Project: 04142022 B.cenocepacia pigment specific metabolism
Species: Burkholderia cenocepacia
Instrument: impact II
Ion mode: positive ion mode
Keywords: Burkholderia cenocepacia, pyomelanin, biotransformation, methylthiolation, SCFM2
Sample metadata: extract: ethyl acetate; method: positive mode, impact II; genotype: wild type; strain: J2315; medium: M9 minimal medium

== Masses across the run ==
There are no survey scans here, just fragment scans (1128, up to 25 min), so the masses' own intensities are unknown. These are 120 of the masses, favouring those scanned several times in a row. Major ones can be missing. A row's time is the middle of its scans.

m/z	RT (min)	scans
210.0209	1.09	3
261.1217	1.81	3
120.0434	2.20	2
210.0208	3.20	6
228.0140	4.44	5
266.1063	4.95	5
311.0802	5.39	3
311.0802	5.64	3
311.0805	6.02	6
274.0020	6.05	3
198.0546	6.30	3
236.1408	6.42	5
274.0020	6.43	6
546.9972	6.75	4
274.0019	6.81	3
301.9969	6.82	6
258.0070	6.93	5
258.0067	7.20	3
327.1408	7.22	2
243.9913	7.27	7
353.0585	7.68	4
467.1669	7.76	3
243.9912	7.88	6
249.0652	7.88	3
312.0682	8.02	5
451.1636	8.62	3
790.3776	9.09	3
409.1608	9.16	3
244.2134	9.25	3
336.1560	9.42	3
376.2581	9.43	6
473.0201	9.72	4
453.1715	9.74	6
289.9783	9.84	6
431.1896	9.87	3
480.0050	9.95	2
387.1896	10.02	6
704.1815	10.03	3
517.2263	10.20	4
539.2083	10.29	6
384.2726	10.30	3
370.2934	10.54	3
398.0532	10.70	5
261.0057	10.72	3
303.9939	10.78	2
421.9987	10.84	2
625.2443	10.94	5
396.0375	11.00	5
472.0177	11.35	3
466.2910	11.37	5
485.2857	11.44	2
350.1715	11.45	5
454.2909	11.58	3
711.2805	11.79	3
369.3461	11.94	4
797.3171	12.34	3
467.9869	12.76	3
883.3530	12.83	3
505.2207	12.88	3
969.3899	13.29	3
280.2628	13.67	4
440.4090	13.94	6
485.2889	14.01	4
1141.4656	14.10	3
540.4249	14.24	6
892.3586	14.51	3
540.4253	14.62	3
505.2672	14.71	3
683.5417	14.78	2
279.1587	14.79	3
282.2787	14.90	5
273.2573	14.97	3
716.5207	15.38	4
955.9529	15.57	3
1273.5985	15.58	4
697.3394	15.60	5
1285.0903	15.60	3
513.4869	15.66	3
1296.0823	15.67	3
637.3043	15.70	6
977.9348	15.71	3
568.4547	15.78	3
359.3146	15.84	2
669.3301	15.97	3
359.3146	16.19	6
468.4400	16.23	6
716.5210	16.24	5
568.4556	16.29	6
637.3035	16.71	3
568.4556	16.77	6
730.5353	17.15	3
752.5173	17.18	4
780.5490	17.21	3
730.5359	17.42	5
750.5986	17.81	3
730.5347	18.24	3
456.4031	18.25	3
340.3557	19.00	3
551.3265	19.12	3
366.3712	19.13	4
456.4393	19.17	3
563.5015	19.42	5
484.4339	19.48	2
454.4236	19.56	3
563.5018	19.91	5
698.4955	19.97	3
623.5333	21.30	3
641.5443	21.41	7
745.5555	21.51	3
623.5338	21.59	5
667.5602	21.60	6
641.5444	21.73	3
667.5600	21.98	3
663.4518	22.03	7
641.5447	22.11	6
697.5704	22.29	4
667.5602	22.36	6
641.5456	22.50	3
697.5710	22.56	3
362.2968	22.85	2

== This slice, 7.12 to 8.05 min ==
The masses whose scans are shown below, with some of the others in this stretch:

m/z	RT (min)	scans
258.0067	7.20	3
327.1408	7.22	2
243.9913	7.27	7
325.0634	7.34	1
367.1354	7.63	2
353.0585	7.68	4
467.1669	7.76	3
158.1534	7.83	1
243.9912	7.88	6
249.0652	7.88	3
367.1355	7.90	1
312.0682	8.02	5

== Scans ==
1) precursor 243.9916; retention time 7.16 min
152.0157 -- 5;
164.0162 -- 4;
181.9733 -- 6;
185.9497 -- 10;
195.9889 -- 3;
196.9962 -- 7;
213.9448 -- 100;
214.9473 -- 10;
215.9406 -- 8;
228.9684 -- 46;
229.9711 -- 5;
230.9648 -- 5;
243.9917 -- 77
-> C9H10NOS3+; most likely C9H9NOS3 as [M+H]+. No structure assigned.
Possible structures for C9H9NOS3 [M+H]+ (probability):
- CSc1nc2ccc(O)c(SC)c2s1 (in silico) (8%)
- CSc1cc(O)c2nc(SC)sc2c1 (in silico) (5%)
- CSc1nc2c(SC)cc(O)cc2s1 (in silico) (3%)
- none of these (84%)
Fragment ions:
- 152.0157 C7H6NOS+ (loss of C2H4S2)
- 164.0162 C8H6NOS+ (loss of CH4S2)
- 181.9733 C7H4NOS2+ (loss of C2H6S)
- 185.9497 C6H4NS3+ (loss of C3H6O)
- 213.9448 C7H4NOS3+ (loss of C2H6)
- 228.9684 C8H7NOS3+•
- 243.9917 C9H10NOS3+ precursor

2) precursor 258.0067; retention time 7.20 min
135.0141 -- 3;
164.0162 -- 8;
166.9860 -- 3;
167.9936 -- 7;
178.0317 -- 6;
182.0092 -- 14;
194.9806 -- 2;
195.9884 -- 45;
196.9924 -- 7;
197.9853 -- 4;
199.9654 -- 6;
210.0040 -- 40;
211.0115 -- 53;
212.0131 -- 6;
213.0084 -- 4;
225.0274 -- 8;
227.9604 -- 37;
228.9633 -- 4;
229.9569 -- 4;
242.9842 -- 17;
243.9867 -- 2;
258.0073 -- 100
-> C10H12NOS3+; most likely C10H11NOS3 as [M+H]+. No structure assigned.
Fragment ions:
- 164.0162 C8H6NOS+ (loss of C2H6S2)
- 167.9936 C7H6NS2+ (loss of C3H6OS)
- 178.0317 C9H8NOS+ (loss of CH4S2)
- 182.0092 C8H8NS2+ (loss of C2H4OS)
- 195.9884 C8H6NOS2+ (loss of C2H6S)
- 199.9654 C7H6NS3+ (loss of C3H6O)
- 210.0040 C9H8NOS2+ (loss of CH4S)
- 211.0115 C9H9NOS2+•
- 225.0274 C10H11NOS2+•
- 227.9604 C8H6NOS3+ (loss of C2H6)
- 242.9842 C9H9NOS3+•
- 258.0073 C10H12NOS3+ precursor

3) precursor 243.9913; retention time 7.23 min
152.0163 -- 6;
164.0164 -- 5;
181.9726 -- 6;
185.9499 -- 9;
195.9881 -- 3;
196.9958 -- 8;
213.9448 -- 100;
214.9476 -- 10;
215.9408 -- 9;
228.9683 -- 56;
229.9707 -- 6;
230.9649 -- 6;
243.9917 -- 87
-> C9H10NOS3+; most likely C9H9NOS3 as [M+H]+. No structure assigned.
Possible structures for C9H9NOS3 [M+H]+ (probability):
- CSc1nc2ccc(O)c(SC)c2s1 (in silico) (8%)
- CSc1cc(O)c2nc(SC)sc2c1 (in silico) (5%)
- CSc1nc2c(SC)cc(O)cc2s1 (in silico) (3%)
- none of these (84%)
Fragment ions:
- 152.0163 C7H6NOS+ (loss of C2H4S2)
- 164.0164 C8H6NOS+ (loss of CH4S2)
- 181.9726 C7H4NOS2+ (loss of C2H6S)
- 185.9499 C6H4NS3+ (loss of C3H6O)
- 213.9448 C7H4NOS3+ (loss of C2H6)
- 228.9683 C8H7NOS3+•
- 243.9917 C9H10NOS3+ precursor

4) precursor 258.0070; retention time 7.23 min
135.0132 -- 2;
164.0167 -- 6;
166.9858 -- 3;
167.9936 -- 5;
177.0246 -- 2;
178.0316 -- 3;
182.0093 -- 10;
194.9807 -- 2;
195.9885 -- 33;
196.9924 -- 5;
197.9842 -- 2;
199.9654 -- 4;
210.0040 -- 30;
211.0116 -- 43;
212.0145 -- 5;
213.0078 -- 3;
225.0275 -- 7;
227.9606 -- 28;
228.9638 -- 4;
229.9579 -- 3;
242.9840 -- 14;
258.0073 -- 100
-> C10H12NOS3+; most likely C10H11NOS3 as [M+H]+. No structure assigned.
Fragment ions:
- 164.0167 C8H6NOS+ (loss of C2H6S2)
- 167.9936 C7H6NS2+ (loss of C3H6OS)
- 178.0316 C9H8NOS+ (loss of CH4S2)
- 182.0093 C8H8NS2+ (loss of C2H4OS)
- 195.9885 C8H6NOS2+ (loss of C2H6S)
- 199.9654 C7H6NS3+ (loss of C3H6O)
- 210.0040 C9H8NOS2+ (loss of CH4S)
- 211.0116 C9H9NOS2+•
- 225.0275 C10H11NOS2+•
- 227.9606 C8H6NOS3+ (loss of C2H6)
- 242.9840 C9H9NOS3+•
- 258.0073 C10H12NOS3+ precursor

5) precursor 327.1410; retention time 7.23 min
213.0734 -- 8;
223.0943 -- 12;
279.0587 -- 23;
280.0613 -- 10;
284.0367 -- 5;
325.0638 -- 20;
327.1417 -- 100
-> The ion is C14H24NaO7+. A better scan would help confirm this.

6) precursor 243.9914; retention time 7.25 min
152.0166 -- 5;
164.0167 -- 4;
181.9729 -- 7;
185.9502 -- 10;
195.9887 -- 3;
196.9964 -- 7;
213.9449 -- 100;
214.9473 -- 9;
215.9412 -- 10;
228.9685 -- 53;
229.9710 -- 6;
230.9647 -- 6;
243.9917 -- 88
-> C9H10NOS3+; most likely C9H9NOS3 as [M+H]+. No structure assigned.
Possible structures for C9H9NOS3 [M+H]+ (probability):
- CSc1nc2ccc(O)c(SC)c2s1 (in silico) (8%)
- CSc1cc(O)c2nc(SC)sc2c1 (in silico) (5%)
- CSc1nc2c(SC)cc(O)cc2s1 (in silico) (3%)
- none of these (84%)
Fragment ions:
- 152.0166 C7H6NOS+ (loss of C2H4S2)
- 164.0167 C8H6NOS+ (loss of CH4S2)
- 181.9729 C7H4NOS2+ (loss of C2H6S)
- 185.9502 C6H4NS3+ (loss of C3H6O)
- 213.9449 C7H4NOS3+ (loss of C2H6)
- 228.9685 C8H7NOS3+•
- 243.9917 C9H10NOS3+ precursor

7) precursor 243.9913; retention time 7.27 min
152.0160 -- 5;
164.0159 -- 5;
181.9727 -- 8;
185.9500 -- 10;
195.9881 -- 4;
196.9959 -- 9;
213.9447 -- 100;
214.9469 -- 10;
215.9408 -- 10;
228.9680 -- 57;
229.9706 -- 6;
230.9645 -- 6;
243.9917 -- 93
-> C9H10NOS3+; most likely C9H9NOS3 as [M+H]+. No structure assigned.
Possible structures for C9H9NOS3 [M+H]+ (probability):
- CSc1nc2ccc(O)c(SC)c2s1 (in silico) (8%)
- CSc1cc(O)c2nc(SC)sc2c1 (in silico) (5%)
- CSc1nc2c(SC)cc(O)cc2s1 (in silico) (3%)
- none of these (84%)
Fragment ions:
- 152.0160 C7H6NOS+ (loss of C2H4S2)
- 164.0159 C8H6NOS+ (loss of CH4S2)
- 181.9727 C7H4NOS2+ (loss of C2H6S)
- 185.9500 C6H4NS3+ (loss of C3H6O)
- 213.9447 C7H4NOS3+ (loss of C2H6)
- 228.9680 C8H7NOS3+•
- 243.9917 C9H10NOS3+ precursor

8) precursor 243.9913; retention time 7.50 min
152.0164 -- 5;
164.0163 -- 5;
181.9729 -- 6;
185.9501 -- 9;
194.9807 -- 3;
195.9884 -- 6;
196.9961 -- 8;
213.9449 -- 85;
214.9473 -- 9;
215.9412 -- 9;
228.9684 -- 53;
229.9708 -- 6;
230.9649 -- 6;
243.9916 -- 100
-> C9H10NOS3+; most likely C9H9NOS3 as [M+H]+. No structure assigned.
Possible structures for C9H9NOS3 [M+H]+ (probability):
- CSc1nc2ccc(O)c(SC)c2s1 (in silico) (8%)
- CSc1cc(O)c2nc(SC)sc2c1 (in silico) (5%)
- CSc1nc2c(SC)cc(O)cc2s1 (in silico) (3%)
- none of these (84%)
Fragment ions:
- 152.0164 C7H6NOS+ (loss of C2H4S2)
- 164.0163 C8H6NOS+ (loss of CH4S2)
- 181.9729 C7H4NOS2+ (loss of C2H6S)
- 185.9501 C6H4NS3+ (loss of C3H6O)
- 195.9884 C8H6NOS2+ (loss of CH4S)
- 213.9449 C7H4NOS3+ (loss of C2H6)
- 228.9684 C8H7NOS3+•
- 243.9916 C9H10NOS3+ precursor

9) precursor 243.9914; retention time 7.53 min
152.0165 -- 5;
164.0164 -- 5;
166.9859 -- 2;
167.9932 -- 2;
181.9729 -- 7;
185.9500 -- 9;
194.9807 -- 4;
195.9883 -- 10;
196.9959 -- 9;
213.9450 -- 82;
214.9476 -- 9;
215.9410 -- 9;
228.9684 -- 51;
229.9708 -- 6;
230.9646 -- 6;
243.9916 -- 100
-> C9H10NOS3+; most likely C9H9NOS3 as [M+H]+. No structure assigned.
Possible structures for C9H9NOS3 [M+H]+ (probability):
- CSc1nc2ccc(O)c(SC)c2s1 (in silico) (8%)
- CSc1cc(O)c2nc(SC)sc2c1 (in silico) (5%)
- CSc1nc2c(SC)cc(O)cc2s1 (in silico) (3%)
- none of these (84%)
Fragment ions:
- 152.0165 C7H6NOS+ (loss of C2H4S2)
- 164.0164 C8H6NOS+ (loss of CH4S2)
- 181.9729 C7H4NOS2+ (loss of C2H6S)
- 185.9500 C6H4NS3+ (loss of C3H6O)
- 195.9883 C8H6NOS2+ (loss of CH4S)
- 196.9959 C8H7NOS2+•
- 213.9450 C7H4NOS3+ (loss of C2H6)
- 228.9684 C8H7NOS3+•
- 243.9916 C9H10NOS3+ precursor

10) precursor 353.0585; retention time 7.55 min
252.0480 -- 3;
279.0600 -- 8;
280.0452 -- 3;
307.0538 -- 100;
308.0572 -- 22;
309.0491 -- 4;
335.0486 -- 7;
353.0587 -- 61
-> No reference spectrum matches. Tentative formulas, best first: C15H11F2N2O6+, score 0.50; C15H14FN2O5S+, score 0.50. Neutral losses: CH2O2 to 307.0538.

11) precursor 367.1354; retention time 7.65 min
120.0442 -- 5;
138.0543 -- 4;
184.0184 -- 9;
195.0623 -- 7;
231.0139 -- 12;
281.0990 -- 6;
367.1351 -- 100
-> The ion is C16H24NaO8+. A better scan would help confirm this.
Fragment ions:
- 195.0623 C8H12NaO4+ (loss of C8H12O4)
- 231.0139 C8H7O8+ (loss of C8H17Na)
- 281.0990 C12H18NaO6+ (loss of C4H6O2)
- 367.1351 C16H24NaO8+ precursor

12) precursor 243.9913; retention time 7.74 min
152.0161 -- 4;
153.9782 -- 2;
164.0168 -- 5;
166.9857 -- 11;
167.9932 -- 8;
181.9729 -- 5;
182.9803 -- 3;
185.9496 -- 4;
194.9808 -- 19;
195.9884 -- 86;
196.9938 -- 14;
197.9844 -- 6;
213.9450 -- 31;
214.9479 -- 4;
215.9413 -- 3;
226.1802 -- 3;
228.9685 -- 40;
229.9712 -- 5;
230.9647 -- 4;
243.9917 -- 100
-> C9H10NOS3+; most likely C9H9NOS3 as [M+H]+. No structure assigned. Likely class: Benzothiazoles.
Possible structures for C9H9NOS3 [M+H]+ (probability):
- CSc1c(O)cc2scnc2c1SC (in silico) (7%)
- CSc1nc2ccc(O)c(SC)c2s1 (in silico) (4%)
- none of these (89%)
Fragment ions:
- 152.0161 C7H6NOS+ (loss of C2H4S2)
- 164.0168 C8H6NOS+ (loss of CH4S2)
- 166.9857 C7H5NS2+•
- 167.9932 C7H6NS2+ (loss of C2H4OS)
- 181.9729 C7H4NOS2+ (loss of C2H6S)
- 185.9496 C6H4NS3+ (loss of C3H6O)
- 194.9808 C8H5NOS2+•
- 195.9884 C8H6NOS2+ (loss of CH4S)
- 213.9450 C7H4NOS3+ (loss of C2H6)
- 228.9685 C8H7NOS3+•
- 243.9917 C9H10NOS3+ precursor

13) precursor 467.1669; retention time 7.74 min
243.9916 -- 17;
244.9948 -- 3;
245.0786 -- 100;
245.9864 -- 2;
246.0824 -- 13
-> Ion formula probably C24H28NaO8+.
Fragment ions:
- 245.0786 C12H14NaO4+

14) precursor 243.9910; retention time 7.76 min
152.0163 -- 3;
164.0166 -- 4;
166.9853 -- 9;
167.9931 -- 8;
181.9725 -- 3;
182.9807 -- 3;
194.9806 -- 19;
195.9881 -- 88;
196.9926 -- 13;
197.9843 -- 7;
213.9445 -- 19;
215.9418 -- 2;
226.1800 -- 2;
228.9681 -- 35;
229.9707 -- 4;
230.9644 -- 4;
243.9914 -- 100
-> C9H10NOS3+; most likely C9H9NOS3 as [M+H]+. No structure assigned. Likely class: Benzothiazoles.
Possible structures for C9H9NOS3 [M+H]+ (probability):
- CSc1c(O)cc2scnc2c1SC (in silico) (7%)
- CSc1nc2ccc(O)c(SC)c2s1 (in silico) (4%)
- none of these (89%)
Fragment ions:
- 166.9853 C7H5NS2+•
- 167.9931 C7H6NS2+ (loss of C2H4OS)
- 194.9806 C8H5NOS2+•
- 195.9881 C8H6NOS2+ (loss of CH4S)
- 213.9445 C7H4NOS3+ (loss of C2H6)
- 228.9681 C8H7NOS3+•
- 243.9914 C9H10NOS3+ precursor

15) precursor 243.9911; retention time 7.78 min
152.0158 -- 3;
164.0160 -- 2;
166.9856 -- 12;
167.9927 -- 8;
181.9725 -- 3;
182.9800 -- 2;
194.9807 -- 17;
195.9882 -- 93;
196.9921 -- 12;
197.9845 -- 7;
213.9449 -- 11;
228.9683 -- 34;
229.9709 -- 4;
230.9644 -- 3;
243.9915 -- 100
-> C9H10NOS3+; most likely C9H9NOS3 as [M+H]+. No structure assigned. Likely class: Benzothiazoles.
Possible structures for C9H9NOS3 [M+H]+ (probability):
- CSc1c(O)cc2scnc2c1SC (in silico) (7%)
- CSc1nc2ccc(O)c(SC)c2s1 (in silico) (4%)
- none of these (89%)
Fragment ions:
- 166.9856 C7H5NS2+•
- 167.9927 C7H6NS2+ (loss of C2H4OS)
- 194.9807 C8H5NOS2+•
- 195.9882 C8H6NOS2+ (loss of CH4S)
- 213.9449 C7H4NOS3+ (loss of C2H6)
- 228.9683 C8H7NOS3+•
- 243.9915 C9H10NOS3+ precursor

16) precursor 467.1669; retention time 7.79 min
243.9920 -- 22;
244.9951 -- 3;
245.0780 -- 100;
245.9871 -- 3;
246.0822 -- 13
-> Ion formula probably C24H28NaO8+.
Fragment ions:
- 245.0780 C12H14NaO4+

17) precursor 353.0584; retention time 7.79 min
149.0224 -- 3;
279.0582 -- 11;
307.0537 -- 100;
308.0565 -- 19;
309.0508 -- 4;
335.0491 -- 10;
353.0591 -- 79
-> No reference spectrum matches. Formula: undetermined. Neutral losses: CH2O2 to 307.0537, C2H2O3 to 279.0582.

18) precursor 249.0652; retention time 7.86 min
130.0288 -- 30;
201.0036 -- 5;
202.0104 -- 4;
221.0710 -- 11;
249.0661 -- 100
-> [M+H]+ of C15H8N2O2: Tryptanthrin, O=C1c2ccccc2-n2c1nc1ccccc1c2=O.
Possible structures for C15H8N2O2 [M+H]+ (probability):
- Tryptanthrin, O=C1c2ccccc2-n2c1nc1ccccc1c2=O (93%)
- none of these (7%)
Fragment ions:
- 221.0710 C14H9N2O+ (loss of CO)
- 249.0661 C15H9N2O2+ precursor

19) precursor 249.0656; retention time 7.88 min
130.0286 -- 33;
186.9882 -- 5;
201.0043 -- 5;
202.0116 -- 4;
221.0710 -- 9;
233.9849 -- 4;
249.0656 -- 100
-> [M+H]+ of C15H8N2O2: Tryptanthrin, O=C1c2ccccc2-n2c1nc1ccccc1c2=O. Likely class: Diazanaphthalenes.
Possible structures for C15H8N2O2 [M+H]+ (probability):
- Tryptanthrin, O=C1c2ccccc2-n2c1nc1ccccc1c2=O (91%)
- none of these (9%)
Fragment ions:
- 221.0710 C14H9N2O+ (loss of CO)
- 249.0656 C15H9N2O2+ precursor

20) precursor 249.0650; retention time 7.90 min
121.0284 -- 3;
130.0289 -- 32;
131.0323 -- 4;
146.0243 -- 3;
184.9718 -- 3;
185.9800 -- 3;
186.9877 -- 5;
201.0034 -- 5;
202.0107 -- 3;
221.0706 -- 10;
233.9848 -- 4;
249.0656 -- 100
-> [M+H]+ of C15H8N2O2; a weak lead is Tryptanthrin, O=C1c2ccccc2-n2c1nc1ccccc1c2=O or something close to it. A better scan would help confirm this.
Possible structures for C15H8N2O2 [M+H]+ (probability):
- Tryptanthrin, O=C1c2ccccc2-n2c1nc1ccccc1c2=O (42%)
- Isoindolo[1,2-b]quinazoline-10,12-dione, O=C1c2ccccc2-c2nc3ccccc3c(=O)n21 (12%)
- none of these (46%)
Fragment ions:
- 121.0284 C7H5O2+ (loss of C8H4N2)
- 221.0706 C14H9N2O+ (loss of CO)
- 249.0656 C15H9N2O2+ precursor

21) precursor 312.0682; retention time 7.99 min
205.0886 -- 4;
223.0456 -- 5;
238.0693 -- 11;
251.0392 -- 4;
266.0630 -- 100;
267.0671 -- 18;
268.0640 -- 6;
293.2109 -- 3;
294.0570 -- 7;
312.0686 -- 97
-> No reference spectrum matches. Formula: undetermined. Neutral losses: CH2O2 to 266.0630, C2H2O3 to 238.0693.

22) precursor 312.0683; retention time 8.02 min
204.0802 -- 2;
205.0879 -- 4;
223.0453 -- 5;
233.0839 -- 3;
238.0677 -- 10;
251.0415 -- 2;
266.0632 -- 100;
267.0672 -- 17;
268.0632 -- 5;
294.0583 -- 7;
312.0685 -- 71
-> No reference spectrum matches. Formula: undetermined. Neutral losses: CH2O2 to 266.0632, C2H2O3 to 238.0677.

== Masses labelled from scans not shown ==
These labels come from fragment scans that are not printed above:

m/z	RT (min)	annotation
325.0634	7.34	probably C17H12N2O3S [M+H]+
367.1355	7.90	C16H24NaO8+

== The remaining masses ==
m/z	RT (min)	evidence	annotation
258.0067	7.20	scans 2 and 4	probably C10H11NOS3 [M+H]+
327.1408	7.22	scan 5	probably C14H24NaO7+
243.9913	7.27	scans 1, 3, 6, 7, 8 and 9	probably C9H9NOS3 [M+H]+
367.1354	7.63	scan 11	probably C16H24NaO8+
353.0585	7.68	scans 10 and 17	unknown
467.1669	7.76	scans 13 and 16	tentatively C24H28NaO8+
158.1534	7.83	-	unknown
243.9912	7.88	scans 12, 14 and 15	probably C9H9NOS3 [M+H]+
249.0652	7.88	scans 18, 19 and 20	Tryptanthrin, C15H8N2O2 [M+H]+
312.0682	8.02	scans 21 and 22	unknown